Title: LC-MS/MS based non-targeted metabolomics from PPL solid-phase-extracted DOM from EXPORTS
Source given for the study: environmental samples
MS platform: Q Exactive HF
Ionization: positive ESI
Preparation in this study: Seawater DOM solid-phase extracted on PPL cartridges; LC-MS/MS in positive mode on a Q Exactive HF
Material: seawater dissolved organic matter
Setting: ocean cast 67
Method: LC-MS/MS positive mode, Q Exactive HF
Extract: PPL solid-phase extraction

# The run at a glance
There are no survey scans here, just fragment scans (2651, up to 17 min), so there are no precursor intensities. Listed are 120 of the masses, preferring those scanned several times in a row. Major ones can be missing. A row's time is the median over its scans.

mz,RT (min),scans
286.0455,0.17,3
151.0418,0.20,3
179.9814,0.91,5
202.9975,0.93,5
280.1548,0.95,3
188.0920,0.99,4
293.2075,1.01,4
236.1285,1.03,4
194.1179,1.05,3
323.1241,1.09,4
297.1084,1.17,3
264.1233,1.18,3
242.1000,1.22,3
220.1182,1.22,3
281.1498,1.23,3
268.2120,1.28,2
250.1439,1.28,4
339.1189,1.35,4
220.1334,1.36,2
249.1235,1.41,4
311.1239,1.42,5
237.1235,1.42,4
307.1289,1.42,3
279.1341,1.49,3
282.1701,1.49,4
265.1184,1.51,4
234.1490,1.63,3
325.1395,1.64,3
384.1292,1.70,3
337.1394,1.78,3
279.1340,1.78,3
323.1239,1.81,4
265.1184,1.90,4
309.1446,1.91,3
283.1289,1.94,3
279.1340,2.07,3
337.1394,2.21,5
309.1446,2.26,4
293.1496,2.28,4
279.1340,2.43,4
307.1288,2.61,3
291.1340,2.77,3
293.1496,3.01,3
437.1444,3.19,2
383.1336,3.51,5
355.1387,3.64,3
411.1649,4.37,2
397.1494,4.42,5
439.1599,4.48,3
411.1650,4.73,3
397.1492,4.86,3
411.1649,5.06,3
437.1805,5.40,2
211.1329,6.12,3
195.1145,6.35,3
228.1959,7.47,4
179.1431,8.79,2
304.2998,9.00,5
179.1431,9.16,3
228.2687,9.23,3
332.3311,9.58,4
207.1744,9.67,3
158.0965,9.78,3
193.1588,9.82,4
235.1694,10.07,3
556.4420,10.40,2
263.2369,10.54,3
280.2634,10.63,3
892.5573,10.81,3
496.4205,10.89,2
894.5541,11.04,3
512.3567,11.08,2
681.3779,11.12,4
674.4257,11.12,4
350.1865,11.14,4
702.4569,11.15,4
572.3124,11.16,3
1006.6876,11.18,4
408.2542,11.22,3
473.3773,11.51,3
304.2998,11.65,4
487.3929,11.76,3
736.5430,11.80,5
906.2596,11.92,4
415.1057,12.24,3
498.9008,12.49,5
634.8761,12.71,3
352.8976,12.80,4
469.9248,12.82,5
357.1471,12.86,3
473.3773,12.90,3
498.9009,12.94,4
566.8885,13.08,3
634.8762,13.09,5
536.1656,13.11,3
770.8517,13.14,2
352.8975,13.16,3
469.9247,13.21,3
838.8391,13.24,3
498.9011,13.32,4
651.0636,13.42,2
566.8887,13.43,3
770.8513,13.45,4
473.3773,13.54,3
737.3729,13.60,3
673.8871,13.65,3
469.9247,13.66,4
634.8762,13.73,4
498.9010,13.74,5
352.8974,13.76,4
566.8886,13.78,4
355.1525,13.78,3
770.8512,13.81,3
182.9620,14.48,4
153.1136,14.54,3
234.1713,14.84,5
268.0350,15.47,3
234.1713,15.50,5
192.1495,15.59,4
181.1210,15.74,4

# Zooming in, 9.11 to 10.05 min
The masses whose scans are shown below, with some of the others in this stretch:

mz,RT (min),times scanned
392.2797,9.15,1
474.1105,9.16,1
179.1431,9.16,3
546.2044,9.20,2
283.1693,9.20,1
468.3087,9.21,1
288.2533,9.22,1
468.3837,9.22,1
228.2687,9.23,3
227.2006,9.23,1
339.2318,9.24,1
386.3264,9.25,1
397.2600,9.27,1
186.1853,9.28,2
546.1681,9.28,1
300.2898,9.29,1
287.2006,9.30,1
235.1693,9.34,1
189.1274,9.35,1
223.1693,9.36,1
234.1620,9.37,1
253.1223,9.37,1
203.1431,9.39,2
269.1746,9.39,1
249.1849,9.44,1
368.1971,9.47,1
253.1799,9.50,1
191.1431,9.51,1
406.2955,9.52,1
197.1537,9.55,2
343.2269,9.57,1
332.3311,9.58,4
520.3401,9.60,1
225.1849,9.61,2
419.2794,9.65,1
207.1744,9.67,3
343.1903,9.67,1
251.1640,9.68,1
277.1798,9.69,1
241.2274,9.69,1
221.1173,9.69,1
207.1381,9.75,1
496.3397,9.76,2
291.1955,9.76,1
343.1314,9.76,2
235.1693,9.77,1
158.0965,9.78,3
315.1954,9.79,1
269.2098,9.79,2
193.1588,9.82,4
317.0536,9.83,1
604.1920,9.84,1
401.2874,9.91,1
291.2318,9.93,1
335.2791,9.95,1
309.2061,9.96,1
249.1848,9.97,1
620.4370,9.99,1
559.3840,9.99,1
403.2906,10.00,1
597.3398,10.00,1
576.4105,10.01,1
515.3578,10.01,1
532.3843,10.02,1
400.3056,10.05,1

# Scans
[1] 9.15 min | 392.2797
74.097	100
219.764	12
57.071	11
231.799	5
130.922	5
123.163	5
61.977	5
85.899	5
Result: Composition C23H38NO4+; not identified further. This ion alone may not settle the call. Estimated probability 0.96.
Peaks: 57.071 = C4H9+; 74.097 = C4H12N+

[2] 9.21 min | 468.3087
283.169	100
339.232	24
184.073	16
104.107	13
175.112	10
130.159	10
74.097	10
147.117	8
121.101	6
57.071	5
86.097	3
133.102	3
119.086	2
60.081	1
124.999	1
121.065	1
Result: Composition C22H47NO7P+; not identified further. This scan alone may not settle the call.

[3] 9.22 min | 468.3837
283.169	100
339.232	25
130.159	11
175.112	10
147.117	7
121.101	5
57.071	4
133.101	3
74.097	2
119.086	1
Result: Small ions: 147.117 C11H15+, 130.159 C8H20N+, 121.101 C9H13+.

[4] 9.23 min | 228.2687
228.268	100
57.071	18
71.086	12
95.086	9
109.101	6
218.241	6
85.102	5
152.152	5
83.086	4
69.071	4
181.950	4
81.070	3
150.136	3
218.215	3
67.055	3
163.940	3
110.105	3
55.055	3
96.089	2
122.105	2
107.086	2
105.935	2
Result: Composition C15H34N+; not identified further.

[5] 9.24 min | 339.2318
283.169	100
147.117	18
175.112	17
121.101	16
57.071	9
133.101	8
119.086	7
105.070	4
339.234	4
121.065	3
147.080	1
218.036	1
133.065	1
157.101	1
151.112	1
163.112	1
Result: Composition C23H31O2+; not identified further. Estimated probability 0.92.
Peaks: 57.071 = C4H9+; 105.070 = C8H9+; 119.086 = C9H11+; 121.101 = C9H13+; 133.101 = C10H13+; 147.117 = C11H15+ (loss of C12H16O2); 175.112 = C12H15O+ (loss of C11H16O); 283.169 = C19H23O2+ (loss of C4H8); 339.234 = C23H31O2+ (precursor)

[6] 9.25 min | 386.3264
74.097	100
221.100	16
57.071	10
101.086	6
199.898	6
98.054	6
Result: Composition C22H44NO4+; not identified further. Estimated probability 0.99.
Peaks: 57.071 = C4H9+; 74.097 = C4H12N+

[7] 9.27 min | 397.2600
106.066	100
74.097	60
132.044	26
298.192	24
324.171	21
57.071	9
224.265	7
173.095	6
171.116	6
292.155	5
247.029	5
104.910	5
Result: Likely formula C23H32N4O2 ([M+H]+, ion C23H33N4O2+). Estimated probability 0.95. Class: Benzene and substituted derivatives.
Candidates for C23H32N4O2 [M+H]+, with the chance of each: CCCCNC(=O)Nc1ccc(Cc2ccc(NC(=O)NCCCC)cc2)cc1 (0.52); CC(C)CNC(=O)Nc1ccc(Cc2ccc(NC(=O)NCC(C)C)cc2)cc1 (0.13); something else (0.35)
Peaks: 57.071 = C4H9+; 74.097 = C4H12N+; 106.066 = C7H8N+; 132.044 = C8H6NO+; 298.192 = C18H24N3O+ (loss of C5H9NO); 324.171 = C19H22N3O2+ (loss of C4H11N)

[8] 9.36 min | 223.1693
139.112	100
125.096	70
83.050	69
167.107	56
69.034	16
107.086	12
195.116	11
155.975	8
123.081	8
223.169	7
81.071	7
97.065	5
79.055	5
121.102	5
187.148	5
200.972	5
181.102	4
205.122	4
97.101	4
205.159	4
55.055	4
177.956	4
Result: Composition C14H23O2+; not identified further. Estimated probability 1.00.
Peaks: 69.034 = C4H5O+ (loss of C10H18O); 79.055 = C6H7+ (loss of C8H16O2); 81.071 = C6H9+ (loss of C8H14O2); 83.050 = C5H7O+ (loss of C9H16O); 97.065 = C6H9O+ (loss of C8H14O); 97.101 = C7H13+ (loss of C7H10O2); 107.086 = C8H11+ (loss of C6H12O2); 121.102 = C9H13+ (loss of C5H10O2); 123.081 = C8H11O+ (loss of C6H12O); 125.096 = C8H13O+ (loss of C6H10O); 139.112 = C9H15O+ (loss of C5H8O); 167.107 = C10H15O2+ (loss of C4H8); 187.148 = C14H19+ (loss of 2 H2O); 223.169 = C14H23O2+ (precursor)

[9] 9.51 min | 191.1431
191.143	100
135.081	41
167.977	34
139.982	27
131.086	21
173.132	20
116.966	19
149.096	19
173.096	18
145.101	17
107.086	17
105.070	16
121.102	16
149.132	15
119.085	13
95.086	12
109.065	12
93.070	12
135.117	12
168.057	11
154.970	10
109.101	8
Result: Composition C13H19O+; not identified further. Estimated probability 1.00.
Peaks: 93.070 = C7H9+ (loss of C6H10O); 95.086 = C7H11+ (loss of C6H8O); 105.070 = C8H9+ (loss of C5H10O); 107.086 = C8H11+ (loss of C5H8O); 109.065 = C7H9O+ (loss of C6H10); 109.101 = C8H13+ (loss of C5H6O); 119.085 = C9H11+ (loss of C4H8O); 121.102 = C9H13+ (loss of C4H6O); 131.086 = C10H11+ (loss of C3H8O); 135.081 = C9H11O+ (loss of C4H8); 135.117 = C10H15+ (loss of C3H4O); 145.101 = C11H13+ (loss of C2H6O); 149.096 = C10H13O+ (loss of C3H6); 149.132 = C11H17+ (loss of C2H2O); 173.132 = C13H17+ (loss of H2O); 191.143 = C13H19O+ (precursor)

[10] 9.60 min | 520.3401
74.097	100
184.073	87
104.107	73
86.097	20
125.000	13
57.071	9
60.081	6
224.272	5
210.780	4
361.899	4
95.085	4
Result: LPC 18:2, C26H50NO7P, [M+H]+; lysophosphatidylcholine by its class-specific fragments.
Peaks: 57.071 = C4H9+; 60.081 = C3H10N+; 74.097 = C4H12N+; 86.097 = C5H12N+; 104.107 = C5H14NO+; 125.000 = C2H6O4P+; 184.073 = C5H15NO4P+

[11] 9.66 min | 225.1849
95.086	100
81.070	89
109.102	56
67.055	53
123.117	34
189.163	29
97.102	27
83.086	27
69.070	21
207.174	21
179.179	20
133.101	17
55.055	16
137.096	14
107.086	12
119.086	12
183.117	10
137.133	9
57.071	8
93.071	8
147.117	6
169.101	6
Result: Composition C14H25O2+; not identified further. Estimated probability 1.00.
Peaks: 55.055 = C4H7+ (loss of C10H18O2); 57.071 = C4H9+ (loss of C10H16O2); 67.055 = C5H7+ (loss of C9H18O2); 69.070 = C5H9+ (loss of C9H16O2); 81.070 = C6H9+ (loss of C8H16O2); 83.086 = C6H11+ (loss of C8H14O2); 93.071 = C7H9+ (loss of C7H16O2); 95.086 = C7H11+ (loss of C7H14O2); 97.102 = C7H13+ (loss of C7H12O2); 107.086 = C8H11+ (loss of C6H14O2); 109.102 = C8H13+ (loss of C6H12O2); 119.086 = C9H11+; 123.117 = C9H15+ (loss of C5H10O2); 137.096 = C9H13O+ (loss of C5H12O); 137.133 = C10H17+ (loss of C4H8O2); 147.117 = C11H15+; 179.179 = C13H23+ (loss of CH2O2); 189.163 = C14H21+ (loss of 2 H2O); 207.174 = C14H23O+ (loss of H2O)

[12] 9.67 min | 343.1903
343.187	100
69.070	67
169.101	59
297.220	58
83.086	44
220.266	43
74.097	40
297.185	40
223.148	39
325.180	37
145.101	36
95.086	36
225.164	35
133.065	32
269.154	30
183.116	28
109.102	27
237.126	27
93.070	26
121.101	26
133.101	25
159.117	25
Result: Composition C21H27O4+; not identified further. Estimated probability 0.98.
Peaks: 69.070 = C5H9+; 83.086 = C6H11+; 93.070 = C7H9+; 95.086 = C7H11+; 109.102 = C8H13+; 121.101 = C9H13+; 133.065 = C9H9O+; 133.101 = C10H13+; 145.101 = C11H13+ (loss of C10H14O4); 159.117 = C12H15+ (loss of C9H12O4); 169.101 = C13H13+ (loss of C8H14O4); 223.148 = C17H19+ (loss of C4H8O4); 225.164 = C17H21+ (loss of C4H6O4); 269.154 = C18H21O2+ (loss of C3H6O2); 297.185 = C20H25O2+ (loss of CH2O2); 325.180 = C21H25O3+ (loss of H2O)

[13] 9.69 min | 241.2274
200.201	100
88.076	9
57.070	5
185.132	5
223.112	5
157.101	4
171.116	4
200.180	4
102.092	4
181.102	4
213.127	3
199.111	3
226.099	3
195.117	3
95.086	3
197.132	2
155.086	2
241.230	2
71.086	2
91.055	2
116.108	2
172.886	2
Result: Composition C14H29N2O+; not identified further. Estimated probability 0.95.
Peaks: 57.070 = C4H9+ (loss of C10H20N2O); 88.076 = C4H10NO+ (loss of C10H19N); 200.201 = C12H26NO+ (loss of C2H3N); 241.230 = C14H29N2O+ (precursor)

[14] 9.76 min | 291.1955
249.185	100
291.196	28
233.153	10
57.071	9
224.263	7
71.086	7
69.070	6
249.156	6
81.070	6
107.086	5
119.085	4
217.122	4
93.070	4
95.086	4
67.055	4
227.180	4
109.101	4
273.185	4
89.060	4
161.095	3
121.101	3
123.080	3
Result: Composition C18H27O3+; not identified further. Estimated probability 1.00.
Peaks: 57.071 = C4H9+; 67.055 = C5H7+; 69.070 = C5H9+; 71.086 = C5H11+; 81.070 = C6H9+; 93.070 = C7H9+ (loss of C11H18O3); 95.086 = C7H11+ (loss of C11H16O3); 107.086 = C8H11+ (loss of C10H16O3); 119.085 = C9H11+ (loss of C9H16O3); 249.185 = C16H25O2+ (loss of C2H2O); 291.196 = C18H27O3+ (precursor)

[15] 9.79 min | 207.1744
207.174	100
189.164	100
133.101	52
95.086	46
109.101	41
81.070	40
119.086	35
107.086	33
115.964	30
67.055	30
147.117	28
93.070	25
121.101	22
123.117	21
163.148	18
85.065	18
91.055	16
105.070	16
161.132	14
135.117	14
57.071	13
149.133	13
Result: Composition C14H23O+; not identified further. Estimated probability 1.00.
Peaks: 57.071 = C4H9+ (loss of C10H14O); 67.055 = C5H7+ (loss of C9H16O); 81.070 = C6H9+ (loss of C8H14O); 85.065 = C5H9O+ (loss of C9H14); 91.055 = C7H7+ (loss of C7H16O); 93.070 = C7H9+ (loss of C7H14O); 95.086 = C7H11+ (loss of C7H12O); 105.070 = C8H9+ (loss of C6H14O); 107.086 = C8H11+ (loss of C6H12O); 109.101 = C8H13+ (loss of C6H10O); 119.086 = C9H11+ (loss of C5H12O); 121.101 = C9H13+ (loss of C5H10O); 123.117 = C9H15+ (loss of C5H8O); 133.101 = C10H13+ (loss of C4H10O); 135.117 = C10H15+ (loss of C4H8O); 147.117 = C11H15+ (loss of C3H8O); 149.133 = C11H17+ (loss of C3H6O); 161.132 = C12H17+ (loss of C2H6O); 163.148 = C12H19+ (loss of C2H4O); 189.164 = C14H21+ (loss of H2O); 207.174 = C14H23O+ (precursor)

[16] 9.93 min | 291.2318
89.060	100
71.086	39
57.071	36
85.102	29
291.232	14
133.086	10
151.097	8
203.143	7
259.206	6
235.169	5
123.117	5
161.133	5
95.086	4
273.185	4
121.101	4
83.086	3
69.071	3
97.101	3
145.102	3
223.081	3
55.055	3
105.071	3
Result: Composition C19H31O2+; not identified further. Estimated probability 0.99.
Peaks: 57.071 = C4H9+; 71.086 = C5H11+; 85.102 = C6H13+; 123.117 = C9H15+ (loss of C10H16O2); 161.133 = C12H17+ (loss of C7H14O2); 203.143 = C14H19O+ (loss of C5H12O); 259.206 = C18H27O+ (loss of CH4O); 291.232 = C19H31O2+ (precursor)

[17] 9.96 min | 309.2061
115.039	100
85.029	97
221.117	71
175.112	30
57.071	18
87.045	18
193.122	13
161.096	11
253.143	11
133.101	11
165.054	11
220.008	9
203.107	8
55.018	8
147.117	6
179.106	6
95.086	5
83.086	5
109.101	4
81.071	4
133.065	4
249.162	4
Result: Likely formula C18H28O4 ([M+H]+, ion C18H29O4+). Estimated probability 0.82.
Peaks: 55.018 = C3H3O+; 57.071 = C4H9+; 81.071 = C6H9+; 83.086 = C6H11+; 85.029 = C4H5O2+; 87.045 = C4H7O2+; 95.086 = C7H11+; 109.101 = C8H13+; 115.039 = C5H7O3+ (loss of C13H22O); 133.065 = C9H9O+ (loss of C9H20O3); 133.101 = C10H13+ (loss of C8H16O4); 147.117 = C11H15+ (loss of C7H14O4); 161.096 = C11H13O+ (loss of C7H16O3); 165.054 = C9H9O3+ (loss of C9H20O); 175.112 = C12H15O+ (loss of C6H14O3); 179.106 = C11H15O2+ (loss of C7H14O2); 253.143 = C14H21O4+ (loss of C4H8)

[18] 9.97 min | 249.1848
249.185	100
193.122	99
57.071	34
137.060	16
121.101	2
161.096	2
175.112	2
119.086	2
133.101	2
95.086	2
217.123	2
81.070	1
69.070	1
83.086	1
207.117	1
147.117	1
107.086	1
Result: Likely 3',5'-Bis(tert-butyl)-4'-hydroxyacetophenone, CC(=O)c1cc(C(C)(C)C)c(O)c(C(C)(C)C)c1 (C16H24O2, [M+H]+). Estimated probability 0.76.
Candidates for C16H24O2 [M+H]+, with the chance of each: 3',5'-Bis(tert-butyl)-4'-hydroxyacetophenone, CC(=O)c1cc(C(C)(C)C)c(O)c(C(C)(C)C)c1 (0.76); 1-(3,5-ditert-butyl-2-hydroxyphenyl)ethanone, CC(=O)c1cc(C(C)(C)C)cc(C(C)(C)C)c1O (0.03); 7-tert-butyl-2,2,8-trimethyl-3,4-dihydrochromen-6-ol, Cc1c2c(cc(O)c1C(C)(C)C)CCC(C)(C)O2 (0.03); something else (0.18)
Peaks: 57.071 = C4H9+ (*C(C)(C)C); 137.060 = C8H9O2+ (loss of C8H16); 193.122 = C12H17O2+ (*c1cc(C(C)=O)cc(C(C)(C)C)c1O); 249.185 = C16H25O2+ (precursor)

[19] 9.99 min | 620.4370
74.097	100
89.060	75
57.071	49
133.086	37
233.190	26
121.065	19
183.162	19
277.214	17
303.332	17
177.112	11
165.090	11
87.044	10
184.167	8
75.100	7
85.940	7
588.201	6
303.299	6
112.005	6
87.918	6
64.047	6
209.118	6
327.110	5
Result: Composition C32H62NO10+; not identified further. This scan alone may not settle the call. Estimated probability 0.98.
Peaks: 57.071 = C4H9+; 87.044 = C4H7O2+; 89.060 = C4H9O2+; 121.065 = C8H9O+; 133.086 = C6H13O3+; 177.112 = C8H17O4+; 209.118 = C12H17O3+

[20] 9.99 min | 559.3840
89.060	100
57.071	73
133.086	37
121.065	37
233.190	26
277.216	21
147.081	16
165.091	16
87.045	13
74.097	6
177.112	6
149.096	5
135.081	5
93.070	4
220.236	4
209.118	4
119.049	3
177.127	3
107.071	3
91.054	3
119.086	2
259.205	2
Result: Likely Anapoe-X-114, CC(C)(C)CC(C)(C)c1ccc(OCCOCCOCCOCCOCCOCCOCCOCCO)cc1 (C30H54O9, [M+H]+). Estimated probability 0.70. Class: Benzene and substituted derivatives.
Candidates for C30H54O9 [M+H]+, with the chance of each: Anapoe-X-114, CC(C)(C)CC(C)(C)c1ccc(OCCOCCOCCOCCOCCOCCOCCOCCO)cc1 (0.70); something else (0.30)
Peaks: 57.071 = C4H9+ (*C(C)(C)C); 87.045 = C4H7O2+; 89.060 = C4H9O2+ (*CCOCCO); 93.070 = C7H9+; 121.065 = C8H9O+; 133.086 = C6H13O3+ (*CCOCCOCCO); 135.081 = C9H11O+; 147.081 = C10H11O+; 149.096 = C10H13O+; 165.091 = C10H13O2+; 177.112 = C8H17O4+ (*CCOCCOCCOCCO); 233.190 = C16H25O+ (*CCOc1ccc(C(C)(C)CC(C)(C)C)cc1); 277.216 = C18H29O2+ (*CCOCCOc1ccc(C(C)(C)CC(C)(C)C)cc1)

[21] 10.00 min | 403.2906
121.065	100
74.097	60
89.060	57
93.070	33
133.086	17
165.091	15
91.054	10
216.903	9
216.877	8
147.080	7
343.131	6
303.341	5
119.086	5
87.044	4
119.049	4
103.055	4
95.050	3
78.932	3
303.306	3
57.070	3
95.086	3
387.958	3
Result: Small ions: 165.091 C10H13O2+, 133.086 C6H13O3+, 121.065 C8H9O+, 119.086 C9H11+, 93.070 C7H9+, 91.054 C7H7+, 89.060 C4H9O2+, 74.097 C4H12N+.

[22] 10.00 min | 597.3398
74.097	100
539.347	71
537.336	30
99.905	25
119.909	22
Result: Comes out with scan 20, and the two masses fit one molecule, C30H54O9, as [M+H]+ there and [M+K]+ here. So this ion is probably C30H54KO9+.

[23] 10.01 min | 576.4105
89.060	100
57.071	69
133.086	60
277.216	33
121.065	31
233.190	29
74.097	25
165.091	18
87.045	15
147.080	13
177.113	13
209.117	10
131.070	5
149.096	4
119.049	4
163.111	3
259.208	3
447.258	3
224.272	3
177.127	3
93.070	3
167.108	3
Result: Elutes with scan 20, and the two masses fit one molecule, C30H54O9, as [M+H]+ there and [M+NH4]+ here. The ion is then C30H58NO9+.
Peaks: 57.071 = C4H9+; 87.045 = C4H7O2+; 89.060 = C4H9O2+; 121.065 = C8H9O+; 131.070 = C6H11O3+; 133.086 = C6H13O3+; 147.080 = C10H11O+; 165.091 = C10H13O2+; 177.113 = C8H17O4+; 233.190 = C16H25O+; 277.216 = C18H29O2+

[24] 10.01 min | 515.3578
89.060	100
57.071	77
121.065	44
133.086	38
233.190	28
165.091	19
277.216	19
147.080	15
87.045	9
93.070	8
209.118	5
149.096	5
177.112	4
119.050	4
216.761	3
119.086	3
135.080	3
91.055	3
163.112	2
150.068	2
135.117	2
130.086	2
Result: Likely CC(C)(C)CC(C)(C)c1ccc(OCCOCCOCCOCCOCCOCCOCCO)cc1 (C28H50O8, [M+H]+). Estimated probability 0.72.
Candidates for C28H50O8 [M+H]+, with the chance of each: CC(C)(C)CC(C)(C)c1ccc(OCCOCCOCCOCCOCCOCCOCCO)cc1 (0.72); something else (0.28)
Peaks: 57.071 = C4H9+ (*C(C)(C)C); 87.045 = C4H7O2+; 93.070 = C7H9+; 121.065 = C8H9O+; 147.080 = C10H11O+; 149.096 = C10H13O+; 165.091 = C10H13O2+; 209.118 = C12H17O3+; 233.190 = C16H25O+ (*CCOc1ccc(C(C)(C)CC(C)(C)C)cc1); 277.216 = C18H29O2+ (*CCOCCOc1ccc(C(C)(C)CC(C)(C)C)cc1)

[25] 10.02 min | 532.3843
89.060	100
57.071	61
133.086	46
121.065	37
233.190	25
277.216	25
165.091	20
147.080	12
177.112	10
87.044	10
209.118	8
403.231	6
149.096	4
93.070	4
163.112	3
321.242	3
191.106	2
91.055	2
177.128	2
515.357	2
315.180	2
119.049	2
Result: Elutes with scan 24, and together they fit one molecule, C28H50O8, as [M+H]+ there and [M+NH4]+ here. Likely CC(C)(C)CC(C)(C)c1ccc(OCCOCCOCCOCCOCCOCCOCCO)cc1 (C28H50O8, [M+NH4]+). Estimated probability 0.78. Class: Benzene and substituted derivatives.
Candidates for C28H50O8 [M+NH4]+, with the chance of each: CC(C)(C)CC(C)(C)c1ccc(OCCOCCOCCOCCOCCOCCOCCO)cc1 (0.78); something else (0.22)
Peaks: 57.071 = C4H9+ (*C(C)(C)C); 87.044 = C4H7O2+; 121.065 = C8H9O+; 147.080 = C10H11O+; 165.091 = C10H13O2+; 209.118 = C12H17O3+; 233.190 = C16H25O+ (*CCOc1ccc(C(C)(C)CC(C)(C)C)cc1); 277.216 = C18H29O2+ (*CCOCCOc1ccc(C(C)(C)CC(C)(C)C)cc1)

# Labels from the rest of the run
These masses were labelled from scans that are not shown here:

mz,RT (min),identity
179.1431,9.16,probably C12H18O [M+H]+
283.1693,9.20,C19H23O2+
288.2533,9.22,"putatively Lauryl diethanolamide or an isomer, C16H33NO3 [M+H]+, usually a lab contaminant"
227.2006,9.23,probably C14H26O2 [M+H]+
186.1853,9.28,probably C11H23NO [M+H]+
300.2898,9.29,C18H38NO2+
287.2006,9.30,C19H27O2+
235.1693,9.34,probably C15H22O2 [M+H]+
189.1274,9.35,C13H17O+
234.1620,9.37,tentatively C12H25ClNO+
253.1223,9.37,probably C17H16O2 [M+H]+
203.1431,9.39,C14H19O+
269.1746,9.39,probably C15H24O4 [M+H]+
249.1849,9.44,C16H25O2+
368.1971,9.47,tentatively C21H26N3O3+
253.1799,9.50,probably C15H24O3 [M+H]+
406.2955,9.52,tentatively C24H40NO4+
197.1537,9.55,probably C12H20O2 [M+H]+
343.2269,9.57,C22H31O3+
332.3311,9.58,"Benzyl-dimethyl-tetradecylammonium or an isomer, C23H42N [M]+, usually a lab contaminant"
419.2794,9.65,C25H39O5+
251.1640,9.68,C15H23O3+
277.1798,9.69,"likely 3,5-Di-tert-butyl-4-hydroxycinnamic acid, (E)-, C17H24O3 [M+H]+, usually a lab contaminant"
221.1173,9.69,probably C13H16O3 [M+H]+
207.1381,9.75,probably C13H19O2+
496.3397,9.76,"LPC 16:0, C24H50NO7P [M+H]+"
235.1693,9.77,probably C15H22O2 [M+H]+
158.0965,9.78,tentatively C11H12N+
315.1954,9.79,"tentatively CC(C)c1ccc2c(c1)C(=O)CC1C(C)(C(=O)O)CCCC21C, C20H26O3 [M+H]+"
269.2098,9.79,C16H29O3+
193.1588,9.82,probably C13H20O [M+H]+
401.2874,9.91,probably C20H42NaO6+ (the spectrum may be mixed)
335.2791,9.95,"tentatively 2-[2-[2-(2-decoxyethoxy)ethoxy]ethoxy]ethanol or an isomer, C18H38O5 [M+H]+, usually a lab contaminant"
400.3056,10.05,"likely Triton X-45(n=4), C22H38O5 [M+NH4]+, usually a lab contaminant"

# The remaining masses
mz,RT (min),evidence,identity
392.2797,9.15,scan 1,probably C23H38NO4+
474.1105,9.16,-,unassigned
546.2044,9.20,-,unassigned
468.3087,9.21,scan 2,probably C22H47NO7P+
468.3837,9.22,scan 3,unassigned
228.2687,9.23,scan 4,probably C15H34N+
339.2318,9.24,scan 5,C23H31O2+
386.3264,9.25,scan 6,C22H44NO4+
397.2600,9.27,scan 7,probably C23H32N4O2 [M+H]+
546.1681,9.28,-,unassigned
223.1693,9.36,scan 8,C14H23O2+
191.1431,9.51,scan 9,C13H19O+
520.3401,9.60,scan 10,"LPC 18:2, C26H50NO7P [M+H]+"
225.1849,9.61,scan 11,C14H25O2+
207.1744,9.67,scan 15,C14H23O+
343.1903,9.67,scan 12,C21H27O4+
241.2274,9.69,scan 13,C14H29N2O+
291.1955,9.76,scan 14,C18H27O3+
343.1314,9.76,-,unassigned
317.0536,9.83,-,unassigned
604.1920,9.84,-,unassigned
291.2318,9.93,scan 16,C19H31O2+
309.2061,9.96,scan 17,probably C18H28O4 [M+H]+
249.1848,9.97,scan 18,"likely 3',5'-Bis(tert-butyl)-4'-hydroxyacetophenone, C16H24O2 [M+H]+, usually a lab contaminant"
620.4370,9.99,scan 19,"probably C32H62NO10+, in a PEG-type series, so probably a contaminant"
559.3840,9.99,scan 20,"likely Anapoe-X-114, C30H54O9 [M+H]+, usually a lab contaminant"
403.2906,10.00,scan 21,unassigned
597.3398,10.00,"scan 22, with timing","probably [M+K]+ of the molecule that gives 559.3840 (likely Anapoe-X-114), usually a lab contaminant"
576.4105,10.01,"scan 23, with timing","probably [M+NH4]+ of the molecule that gives 559.3840 (likely Anapoe-X-114), usually a lab contaminant"
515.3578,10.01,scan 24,"likely CC(C)(C)CC(C)(C)c1ccc(OCCOCCOCCOCCOCCOCCOCCO)cc1, C28H50O8 [M+H]+, usually a lab contaminant"
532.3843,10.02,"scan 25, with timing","probably [M+NH4]+ of the molecule that gives 515.3578 (C28H50O8), usually a lab contaminant"

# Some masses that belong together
- At 9.99 min, 3 masses probably come from one molecule, likely Anapoe-X-114 (C30H54O9), usually a lab contaminant: 559.3840 [M+H]+, 576.4105 [M+NH4]+ and 597.3398 [M+K]+.
- At 10.01 min, 2 masses probably come from one molecule, likely CC(C)(C)CC(C)(C)c1ccc(OCCOCCOCCOCCOCCOCCOCCO)cc1 (C28H50O8), usually a lab contaminant: 515.3578 [M+H]+ and 532.3843 [M+NH4]+.